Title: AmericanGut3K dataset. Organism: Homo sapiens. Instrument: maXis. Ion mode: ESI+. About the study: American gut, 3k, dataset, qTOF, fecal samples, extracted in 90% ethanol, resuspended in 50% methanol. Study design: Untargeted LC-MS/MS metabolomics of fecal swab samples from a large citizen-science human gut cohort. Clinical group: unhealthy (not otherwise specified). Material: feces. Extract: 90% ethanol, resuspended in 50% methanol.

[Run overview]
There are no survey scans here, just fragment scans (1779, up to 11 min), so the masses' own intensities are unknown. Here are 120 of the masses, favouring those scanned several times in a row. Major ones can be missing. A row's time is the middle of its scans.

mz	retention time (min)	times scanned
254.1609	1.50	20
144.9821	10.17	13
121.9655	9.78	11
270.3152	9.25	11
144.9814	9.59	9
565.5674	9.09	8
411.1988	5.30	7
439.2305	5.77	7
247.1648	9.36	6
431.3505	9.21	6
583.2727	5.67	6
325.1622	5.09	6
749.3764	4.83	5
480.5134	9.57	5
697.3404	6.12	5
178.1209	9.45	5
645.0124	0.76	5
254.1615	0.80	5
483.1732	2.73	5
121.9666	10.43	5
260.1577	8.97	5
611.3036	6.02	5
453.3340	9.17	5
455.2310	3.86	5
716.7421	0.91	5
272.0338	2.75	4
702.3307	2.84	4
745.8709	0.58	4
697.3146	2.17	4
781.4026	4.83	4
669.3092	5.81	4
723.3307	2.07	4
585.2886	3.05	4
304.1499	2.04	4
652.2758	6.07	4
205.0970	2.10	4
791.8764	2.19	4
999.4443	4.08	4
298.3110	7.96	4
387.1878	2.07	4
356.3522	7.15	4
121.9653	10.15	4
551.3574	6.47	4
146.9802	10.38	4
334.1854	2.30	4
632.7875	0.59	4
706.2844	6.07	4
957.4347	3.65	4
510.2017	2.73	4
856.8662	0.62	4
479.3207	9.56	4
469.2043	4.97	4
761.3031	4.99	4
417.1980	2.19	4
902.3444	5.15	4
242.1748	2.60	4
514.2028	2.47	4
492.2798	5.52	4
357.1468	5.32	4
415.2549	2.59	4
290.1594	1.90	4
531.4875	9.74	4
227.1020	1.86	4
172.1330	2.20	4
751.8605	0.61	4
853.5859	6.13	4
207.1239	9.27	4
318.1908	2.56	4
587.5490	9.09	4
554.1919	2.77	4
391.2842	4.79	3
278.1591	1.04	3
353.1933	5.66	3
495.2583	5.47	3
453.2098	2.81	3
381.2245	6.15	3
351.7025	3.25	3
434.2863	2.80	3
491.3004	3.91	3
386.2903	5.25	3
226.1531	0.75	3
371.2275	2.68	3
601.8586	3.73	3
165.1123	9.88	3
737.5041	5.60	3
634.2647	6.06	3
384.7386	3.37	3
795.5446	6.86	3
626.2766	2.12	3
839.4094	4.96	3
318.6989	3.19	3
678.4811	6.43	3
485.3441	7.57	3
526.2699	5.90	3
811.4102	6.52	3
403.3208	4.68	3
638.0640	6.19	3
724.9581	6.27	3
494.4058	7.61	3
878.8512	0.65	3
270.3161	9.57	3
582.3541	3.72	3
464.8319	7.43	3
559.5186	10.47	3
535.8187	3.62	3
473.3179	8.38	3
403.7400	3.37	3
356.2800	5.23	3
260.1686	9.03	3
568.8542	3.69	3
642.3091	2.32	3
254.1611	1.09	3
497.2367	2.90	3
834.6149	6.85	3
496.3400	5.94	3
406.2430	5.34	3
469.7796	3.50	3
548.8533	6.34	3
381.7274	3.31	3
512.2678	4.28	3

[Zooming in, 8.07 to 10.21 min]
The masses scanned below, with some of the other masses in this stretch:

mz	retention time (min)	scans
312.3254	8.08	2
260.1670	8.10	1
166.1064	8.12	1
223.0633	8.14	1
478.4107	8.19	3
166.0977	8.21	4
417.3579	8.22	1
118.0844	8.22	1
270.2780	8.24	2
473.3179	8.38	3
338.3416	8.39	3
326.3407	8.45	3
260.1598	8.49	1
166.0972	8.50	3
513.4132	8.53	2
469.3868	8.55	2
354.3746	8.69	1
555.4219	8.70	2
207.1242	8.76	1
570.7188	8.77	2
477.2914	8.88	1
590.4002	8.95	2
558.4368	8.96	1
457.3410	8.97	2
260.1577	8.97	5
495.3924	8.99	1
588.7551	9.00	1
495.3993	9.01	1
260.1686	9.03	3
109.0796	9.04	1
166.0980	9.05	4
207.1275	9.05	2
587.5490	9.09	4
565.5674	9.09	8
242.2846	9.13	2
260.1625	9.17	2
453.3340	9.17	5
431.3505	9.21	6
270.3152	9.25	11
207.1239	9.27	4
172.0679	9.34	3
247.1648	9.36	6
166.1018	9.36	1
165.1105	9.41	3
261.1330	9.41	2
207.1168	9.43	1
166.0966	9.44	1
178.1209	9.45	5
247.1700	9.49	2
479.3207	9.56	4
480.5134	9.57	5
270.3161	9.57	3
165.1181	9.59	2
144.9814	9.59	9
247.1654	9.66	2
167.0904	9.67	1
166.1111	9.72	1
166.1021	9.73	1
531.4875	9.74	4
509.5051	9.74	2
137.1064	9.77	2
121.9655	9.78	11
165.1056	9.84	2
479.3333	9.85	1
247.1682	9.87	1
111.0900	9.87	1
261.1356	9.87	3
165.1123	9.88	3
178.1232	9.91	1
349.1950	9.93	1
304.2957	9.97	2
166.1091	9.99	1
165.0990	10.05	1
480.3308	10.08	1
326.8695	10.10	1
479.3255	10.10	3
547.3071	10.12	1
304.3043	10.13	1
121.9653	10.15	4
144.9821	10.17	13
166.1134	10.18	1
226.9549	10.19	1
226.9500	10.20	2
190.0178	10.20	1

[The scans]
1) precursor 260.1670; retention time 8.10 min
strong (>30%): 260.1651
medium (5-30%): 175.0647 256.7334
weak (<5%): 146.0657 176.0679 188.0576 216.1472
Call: Formula candidates: C13H26NO2S+ 0.08.

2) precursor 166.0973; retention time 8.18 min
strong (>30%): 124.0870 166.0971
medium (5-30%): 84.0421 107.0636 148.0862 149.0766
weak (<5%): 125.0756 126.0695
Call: C8H12N3O+; most likely C8H11N3O as [M+H]+. No structure assigned. Confidence 0.89. Class: Organonitrogen compounds. This scan alone may not settle the call.
Candidates for C8H11N3O [M+H]+, with the chance of each:
N-(2,5-dimethylpyrimidin-4-yl)acetamide, CC(=O)Nc1nc(C)ncc1C (in silico) 6%
N-(2,6-dimethylpyrimidin-4-yl)acetamide, CC(=O)Nc1cc(C)nc(C)n1 (in silico) 5%
N-(4,6-dimethylpyrimidin-2-yl)acetamide, CC(=O)Nc1nc(C)cc(C)n1 5%
none of these 84%
Peak formulas, by exact mass:
166.0971 C8H12N3O+ precursor
148.0862 C8H10N3+
124.0870 C6H10N3+

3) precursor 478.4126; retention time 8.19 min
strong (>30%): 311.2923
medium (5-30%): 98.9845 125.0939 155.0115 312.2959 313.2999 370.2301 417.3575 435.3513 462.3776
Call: Ion formula probably C26H56NO6+. This scan alone may not settle the call. Much of the strong signal is not assigned to this ion.

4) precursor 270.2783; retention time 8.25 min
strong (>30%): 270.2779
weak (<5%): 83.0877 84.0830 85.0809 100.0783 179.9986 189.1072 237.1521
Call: The ion is C17H36NO+. This scan alone may not settle the call.

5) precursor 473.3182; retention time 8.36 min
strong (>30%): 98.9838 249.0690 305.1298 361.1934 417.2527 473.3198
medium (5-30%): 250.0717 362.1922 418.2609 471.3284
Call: C29H46O3P+; most likely C29H45O3P as [M+H]+. No structure assigned. Confidence 0.91. Class: Benzene and substituted derivatives.
Candidates for C29H45O3P [M+H]+, with the chance of each:
CC(C)(C)c1ccc(OP(C)(=O)Oc2ccc(C(C)(C)C)cc2C(C)(C)C)c(C(C)(C)C)c1 25%
bis(2,4-ditert-butylphenyl) methyl phosphite, COP(Oc1ccc(C(C)(C)C)cc1C(C)(C)C)Oc1ccc(C(C)(C)C)cc1C(C)(C)C 14%
Cc1cc(C(C)(C)C)c(OP(O)Oc2ccc(C(C)(C)C)cc2C(C)(C)C)c(C(C)(C)C)c1 11%
none of these 50%
Peak formulas, by exact mass:
473.3198 C29H46O3P+ precursor
418.2609 C25H39O3P+•
417.2527 C25H38O3P+
361.1934 C21H30O3P+
305.1298 C17H22O3P+

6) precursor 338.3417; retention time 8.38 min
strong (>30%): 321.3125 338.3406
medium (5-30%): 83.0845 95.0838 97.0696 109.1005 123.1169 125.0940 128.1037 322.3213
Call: Tentatively the lipid FA 22:1 amide (C22H43NO, [M+H]+).

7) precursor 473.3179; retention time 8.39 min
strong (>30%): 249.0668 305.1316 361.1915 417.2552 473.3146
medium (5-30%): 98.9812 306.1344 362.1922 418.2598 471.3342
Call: C29H46O3P+; most likely C29H45O3P as [M+H]+. No structure assigned. This scan alone may not settle the call. Confidence 0.85.
Candidates for C29H45O3P [M+H]+, with the chance of each:
bis(2,4-ditert-butylphenyl) methyl phosphite, COP(Oc1ccc(C(C)(C)C)cc1C(C)(C)C)Oc1ccc(C(C)(C)C)cc1C(C)(C)C 24%
CC(C)(C)c1ccc(OP(C)(=O)Oc2ccc(C(C)(C)C)cc2C(C)(C)C)c(C(C)(C)C)c1 7%
Cc1cc(C(C)(C)C)c(OP(O)Oc2ccc(C(C)(C)C)cc2C(C)(C)C)c(C(C)(C)C)c1 3%
none of these 66%
Peak formulas, by exact mass:
473.3146 C29H46O3P+ precursor
417.2552 C25H38O3P+
361.1915 C21H30O3P+
249.0668 C13H14O3P+

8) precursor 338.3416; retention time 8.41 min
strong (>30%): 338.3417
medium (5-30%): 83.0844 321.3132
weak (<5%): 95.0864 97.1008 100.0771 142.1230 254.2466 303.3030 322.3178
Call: C22H44NO+; most likely C22H43NO as [M+H]+. No structure assigned. Confidence 0.95. Class: Fatty Acyls.
Peak formulas, by exact mass:
338.3417 C22H44NO+ precursor
321.3132 C22H41O+
303.3030 C22H39+
254.2466 C16H32NO+
142.1230 C8H16NO+
97.1008 C7H13+
83.0844 C6H11+

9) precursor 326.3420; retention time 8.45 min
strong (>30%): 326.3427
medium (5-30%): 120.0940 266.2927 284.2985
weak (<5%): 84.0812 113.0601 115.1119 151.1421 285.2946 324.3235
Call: The ion is C21H44NO+. This scan alone may not settle the call.

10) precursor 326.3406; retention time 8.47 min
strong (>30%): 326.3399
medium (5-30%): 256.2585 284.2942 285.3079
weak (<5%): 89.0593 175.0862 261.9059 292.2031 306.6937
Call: Ion formula probably C21H44NO+.

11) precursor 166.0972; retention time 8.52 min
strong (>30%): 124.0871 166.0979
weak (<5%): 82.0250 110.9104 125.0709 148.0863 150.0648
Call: C8H12N3O+; most likely C8H11N3O as [M+H]+. No structure assigned. Confidence 0.98. Class: Organonitrogen compounds.
Candidates for C8H11N3O [M+H]+, with the chance of each:
N-(4,6-dimethylpyrimidin-2-yl)acetamide, CC(=O)Nc1nc(C)cc(C)n1 5%
N-(2,5-dimethylpyrimidin-4-yl)acetamide, CC(=O)Nc1nc(C)ncc1C (in silico) 5%
none of these 90%
Peak formulas, by exact mass:
166.0979 C8H12N3O+ precursor
150.0648 C7H8N3O+
125.0709 C6H9N2O+
124.0871 C6H10N3+

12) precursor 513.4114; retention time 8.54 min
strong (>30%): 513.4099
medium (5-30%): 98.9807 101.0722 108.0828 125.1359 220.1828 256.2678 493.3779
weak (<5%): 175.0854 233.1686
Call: The ion is C28H58NaO6+. Another ion of the same compound would help confirm this.

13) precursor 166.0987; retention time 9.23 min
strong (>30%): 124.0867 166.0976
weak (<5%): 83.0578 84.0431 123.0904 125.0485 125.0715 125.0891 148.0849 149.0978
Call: C8H12N3O+; most likely C8H11N3O as [M+H]+. No structure assigned. Confidence 0.98. Class: Organonitrogen compounds.
Candidates for C8H11N3O [M+H]+, with the chance of each:
N-(4,6-dimethylpyrimidin-2-yl)acetamide, CC(=O)Nc1nc(C)cc(C)n1 5%
N-(2,5-dimethylpyrimidin-4-yl)acetamide, CC(=O)Nc1nc(C)ncc1C (in silico) 5%
none of these 90%
Peak formulas, by exact mass:
166.0976 C8H12N3O+ precursor
125.0715 C6H9N2O+
124.0867 C6H10N3+
84.0431 C4H6NO+

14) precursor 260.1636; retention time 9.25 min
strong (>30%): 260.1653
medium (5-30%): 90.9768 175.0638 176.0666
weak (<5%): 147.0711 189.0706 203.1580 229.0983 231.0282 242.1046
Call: Ion formula probably C16H22NO2+.

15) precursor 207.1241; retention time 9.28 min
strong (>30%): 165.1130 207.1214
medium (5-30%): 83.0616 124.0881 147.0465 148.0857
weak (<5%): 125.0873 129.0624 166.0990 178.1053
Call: C10H11N3O, [M+NH4]+, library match (level 2). SMILES CC1CC=NN1C(=O)c1cccnc1 The spectrum does not separate it from Azolimine (Cn1c(O)cn(-c2ccccc2)c1=N). Class: Pyridines and derivatives.
Peak formulas, by exact mass:
207.1214 C10H15N4O+ precursor
165.1130 C8H13N4+
148.0857 C8H10N3+

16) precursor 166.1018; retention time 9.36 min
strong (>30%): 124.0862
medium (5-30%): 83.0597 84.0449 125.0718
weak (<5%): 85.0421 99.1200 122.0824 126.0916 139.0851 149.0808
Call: Unknown.

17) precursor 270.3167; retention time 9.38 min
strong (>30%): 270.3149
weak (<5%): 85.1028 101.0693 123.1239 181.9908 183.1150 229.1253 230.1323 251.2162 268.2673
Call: The ion is C18H40N+. This scan alone may not settle the call.

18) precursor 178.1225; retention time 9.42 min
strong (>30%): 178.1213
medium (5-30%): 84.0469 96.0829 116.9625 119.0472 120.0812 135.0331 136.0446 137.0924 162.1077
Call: Ion formula probably C11H16NO+.

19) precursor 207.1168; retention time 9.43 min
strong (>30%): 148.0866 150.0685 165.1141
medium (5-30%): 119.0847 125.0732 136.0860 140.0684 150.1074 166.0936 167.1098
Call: Unknown.

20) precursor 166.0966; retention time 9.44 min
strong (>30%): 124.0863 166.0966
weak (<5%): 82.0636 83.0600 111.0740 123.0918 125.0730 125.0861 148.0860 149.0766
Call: C8H12N3O+; most likely C8H11N3O as [M+H]+. No structure assigned. This scan alone may not settle the call. Confidence 0.88.
Peak formulas, by exact mass:
166.0966 C8H12N3O+ precursor
148.0860 C8H10N3+
124.0863 C6H10N3+
123.0918 C7H11N2+
83.0600 C4H7N2+

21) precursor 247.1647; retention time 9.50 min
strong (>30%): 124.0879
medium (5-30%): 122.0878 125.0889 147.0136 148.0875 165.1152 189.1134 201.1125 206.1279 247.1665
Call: Ion formula probably C11H23N2O4+. Confidence 0.61.
Peak formulas, by exact mass:
247.1665 C11H23N2O4+ precursor
201.1125 C10H17O4+
165.1152 C10H15NO+•
148.0875 C10H12O+•

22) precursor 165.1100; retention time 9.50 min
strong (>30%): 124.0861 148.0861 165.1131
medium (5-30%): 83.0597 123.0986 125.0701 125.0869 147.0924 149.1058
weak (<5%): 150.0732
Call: Small ions: 83.0597 C4H7N2+.

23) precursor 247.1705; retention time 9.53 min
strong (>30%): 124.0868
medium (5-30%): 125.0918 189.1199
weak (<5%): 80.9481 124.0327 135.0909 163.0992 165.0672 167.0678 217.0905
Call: Ion formula probably C16H23O2+. This scan alone may not settle the call.

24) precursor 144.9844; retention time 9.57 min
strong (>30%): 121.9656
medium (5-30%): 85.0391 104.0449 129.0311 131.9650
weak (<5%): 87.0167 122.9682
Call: Reads as inorganic or metal-containing ion. This scan alone may not settle the call. Confidence 0.56.

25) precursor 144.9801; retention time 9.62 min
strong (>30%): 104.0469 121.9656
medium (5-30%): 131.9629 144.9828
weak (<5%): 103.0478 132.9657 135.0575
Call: Reads as inorganic or metal-containing ion. This scan alone may not settle the call. Confidence 0.51.

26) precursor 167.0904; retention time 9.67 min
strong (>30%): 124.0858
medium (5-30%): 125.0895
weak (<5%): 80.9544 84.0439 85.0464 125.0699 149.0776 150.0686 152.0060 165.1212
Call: Ion formula probably C9H12NO2+. The selected precursor is its M+1 isotope peak.

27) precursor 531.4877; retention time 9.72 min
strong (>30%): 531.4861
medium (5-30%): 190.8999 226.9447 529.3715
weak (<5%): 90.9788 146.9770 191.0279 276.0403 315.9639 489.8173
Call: Ion formula probably C32H64N2NaO2+. Another ion of the same compound would help confirm this.

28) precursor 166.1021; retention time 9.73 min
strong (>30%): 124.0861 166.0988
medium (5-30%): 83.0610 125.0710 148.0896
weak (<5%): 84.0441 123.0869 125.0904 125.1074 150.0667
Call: No annotation.

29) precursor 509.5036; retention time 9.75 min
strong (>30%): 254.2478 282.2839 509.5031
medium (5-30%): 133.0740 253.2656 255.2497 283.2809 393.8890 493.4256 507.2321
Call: Ion formula probably C32H65N2O2+. This scan alone may not settle the call.

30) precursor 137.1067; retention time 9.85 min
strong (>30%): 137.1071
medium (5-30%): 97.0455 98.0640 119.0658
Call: Ion formula probably C8H13N2+. This scan alone may not settle the call.

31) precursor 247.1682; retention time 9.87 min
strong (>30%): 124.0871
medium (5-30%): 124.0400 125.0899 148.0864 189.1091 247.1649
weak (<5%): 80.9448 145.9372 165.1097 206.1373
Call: Ion formula probably C16H23O2+. This scan alone may not settle the call. Confidence 0.86.

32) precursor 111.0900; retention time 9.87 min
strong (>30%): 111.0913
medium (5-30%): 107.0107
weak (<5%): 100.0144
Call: Ion formula probably C6H11N2+.

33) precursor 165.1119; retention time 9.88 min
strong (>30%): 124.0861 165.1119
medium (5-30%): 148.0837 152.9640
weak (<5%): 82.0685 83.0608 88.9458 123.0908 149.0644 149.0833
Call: Ion formula probably C6H14N4Na+. The call may need more than this one scan. Confidence 0.67.
Peak formulas, by exact mass:
165.1119 C6H14N4Na+ precursor
148.0837 C6H11N3Na+
124.0861 C6H10N3+
83.0608 C4H7N2+

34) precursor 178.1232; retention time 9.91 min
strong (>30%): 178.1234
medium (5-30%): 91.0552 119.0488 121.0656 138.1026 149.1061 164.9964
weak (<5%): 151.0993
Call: C11H16NO+; most likely C11H15NO as [M+H]+. No structure assigned. This scan alone may not settle the call. Confidence 0.90.
Peak formulas, by exact mass:
178.1234 C11H16NO+ precursor
151.0993 C9H13NO+•
119.0488 C8H7O+

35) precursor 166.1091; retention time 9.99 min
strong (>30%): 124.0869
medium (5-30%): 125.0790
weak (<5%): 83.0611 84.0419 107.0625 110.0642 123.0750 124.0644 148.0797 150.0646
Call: Ion formula probably C7H12N5+. The call may need more than this one scan. Confidence 0.84.
Candidates for C7H11N5 [M+H]+, with the chance of each:
2-(4,6-dimethylpyrimidin-2-yl)guanidine, Cc1cc(C)nc(N=C(N)N)n1 15%
2-(2,6-dimethylpyrimidin-4-yl)guanidine, Cc1cc(N=C(N)N)nc(C)n1 6%
none of these 79%
Peak formulas, by exact mass:
124.0869 C6H10N3+
83.0611 C4H7N2+

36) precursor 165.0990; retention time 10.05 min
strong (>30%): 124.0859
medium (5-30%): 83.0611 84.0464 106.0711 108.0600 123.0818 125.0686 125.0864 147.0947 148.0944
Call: Small ions: 124.0859 C6H10N3+, 83.0611 C4H7N2+.

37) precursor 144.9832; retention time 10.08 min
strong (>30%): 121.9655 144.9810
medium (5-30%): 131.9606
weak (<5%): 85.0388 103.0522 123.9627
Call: Ion formula probably C5H2N2NaS+. This scan alone may not settle the call. Much of the strong signal is not assigned to this ion.

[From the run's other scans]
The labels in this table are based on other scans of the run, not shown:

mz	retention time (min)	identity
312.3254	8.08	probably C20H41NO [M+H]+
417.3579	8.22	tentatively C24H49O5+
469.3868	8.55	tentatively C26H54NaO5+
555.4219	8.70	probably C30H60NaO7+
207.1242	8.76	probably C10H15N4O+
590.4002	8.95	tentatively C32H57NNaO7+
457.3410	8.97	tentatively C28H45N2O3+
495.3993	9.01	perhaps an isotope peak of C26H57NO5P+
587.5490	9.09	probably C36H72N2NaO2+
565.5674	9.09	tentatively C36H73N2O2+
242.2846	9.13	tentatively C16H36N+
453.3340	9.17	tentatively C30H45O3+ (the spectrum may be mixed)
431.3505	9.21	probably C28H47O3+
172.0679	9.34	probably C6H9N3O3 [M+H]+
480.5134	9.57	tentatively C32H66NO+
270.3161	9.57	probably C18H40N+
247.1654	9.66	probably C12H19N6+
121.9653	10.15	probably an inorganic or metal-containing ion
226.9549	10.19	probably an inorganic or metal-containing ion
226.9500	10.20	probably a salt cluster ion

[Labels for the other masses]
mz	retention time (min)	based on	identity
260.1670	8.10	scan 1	unassigned
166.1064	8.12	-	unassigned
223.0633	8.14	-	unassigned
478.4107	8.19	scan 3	tentatively C26H56NO6+ (the spectrum may be mixed)
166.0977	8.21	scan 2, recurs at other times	probably C8H11N3O [M+H]+ (perhaps background, or a peak's tail)
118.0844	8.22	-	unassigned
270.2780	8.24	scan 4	probably C17H36NO+
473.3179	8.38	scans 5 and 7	probably C29H45O3P [M+H]+
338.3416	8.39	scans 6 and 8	tentatively FA 22:1 amide, C22H43NO [M+H]+, usually a lab contaminant
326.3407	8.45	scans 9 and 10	probably C21H44NO+
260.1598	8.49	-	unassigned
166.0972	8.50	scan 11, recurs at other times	probably C8H11N3O [M+H]+ (perhaps background, or a peak's tail)
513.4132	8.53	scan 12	probably C28H58NaO6+
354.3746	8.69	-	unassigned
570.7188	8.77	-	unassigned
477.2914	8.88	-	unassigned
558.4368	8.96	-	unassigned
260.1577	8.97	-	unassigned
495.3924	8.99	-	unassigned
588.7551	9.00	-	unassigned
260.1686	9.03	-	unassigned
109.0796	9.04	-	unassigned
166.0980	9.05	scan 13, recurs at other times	probably C8H11N3O [M+H]+ (perhaps background, or a peak's tail)
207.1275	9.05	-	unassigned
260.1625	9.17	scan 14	tentatively C16H22NO2+
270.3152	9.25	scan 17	probably C18H40N+
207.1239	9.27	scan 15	putatively CC1CC=NN1C(=O)c1cccnc1 or an isomer, C10H11N3O [M+NH4]+
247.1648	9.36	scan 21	tentatively C11H23N2O4+
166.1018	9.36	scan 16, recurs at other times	unassigned (perhaps background, or a peak's tail)
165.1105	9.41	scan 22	unassigned
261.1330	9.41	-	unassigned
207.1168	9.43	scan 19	unassigned
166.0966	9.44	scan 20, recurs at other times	probably C8H11N3O [M+H]+ (perhaps background, or a peak's tail)
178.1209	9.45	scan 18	tentatively C11H16NO+
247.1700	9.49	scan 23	tentatively C16H23O2+
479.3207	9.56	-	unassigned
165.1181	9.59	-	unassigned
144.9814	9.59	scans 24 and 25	probably an inorganic or metal-containing ion
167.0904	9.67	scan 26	perhaps an isotope peak of C9H12NO2+
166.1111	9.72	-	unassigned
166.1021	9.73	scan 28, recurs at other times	unassigned (perhaps background, or a peak's tail)
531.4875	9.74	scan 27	tentatively C32H64N2NaO2+
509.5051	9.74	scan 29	tentatively C32H65N2O2+
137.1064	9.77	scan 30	tentatively C8H13N2+
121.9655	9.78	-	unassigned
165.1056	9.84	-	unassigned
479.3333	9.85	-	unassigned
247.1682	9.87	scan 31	tentatively C16H23O2+
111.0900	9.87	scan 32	tentatively C6H11N2+
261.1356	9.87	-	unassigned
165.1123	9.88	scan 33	tentatively C6H14N4Na+
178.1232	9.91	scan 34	probably C11H15NO [M+H]+
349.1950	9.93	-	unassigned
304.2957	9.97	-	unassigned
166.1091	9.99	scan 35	tentatively C7H12N5+
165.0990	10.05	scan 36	unassigned
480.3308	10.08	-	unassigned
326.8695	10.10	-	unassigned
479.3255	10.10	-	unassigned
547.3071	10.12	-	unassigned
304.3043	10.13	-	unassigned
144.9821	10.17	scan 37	tentatively C5H2N2NaS+ (the spectrum may be mixed)
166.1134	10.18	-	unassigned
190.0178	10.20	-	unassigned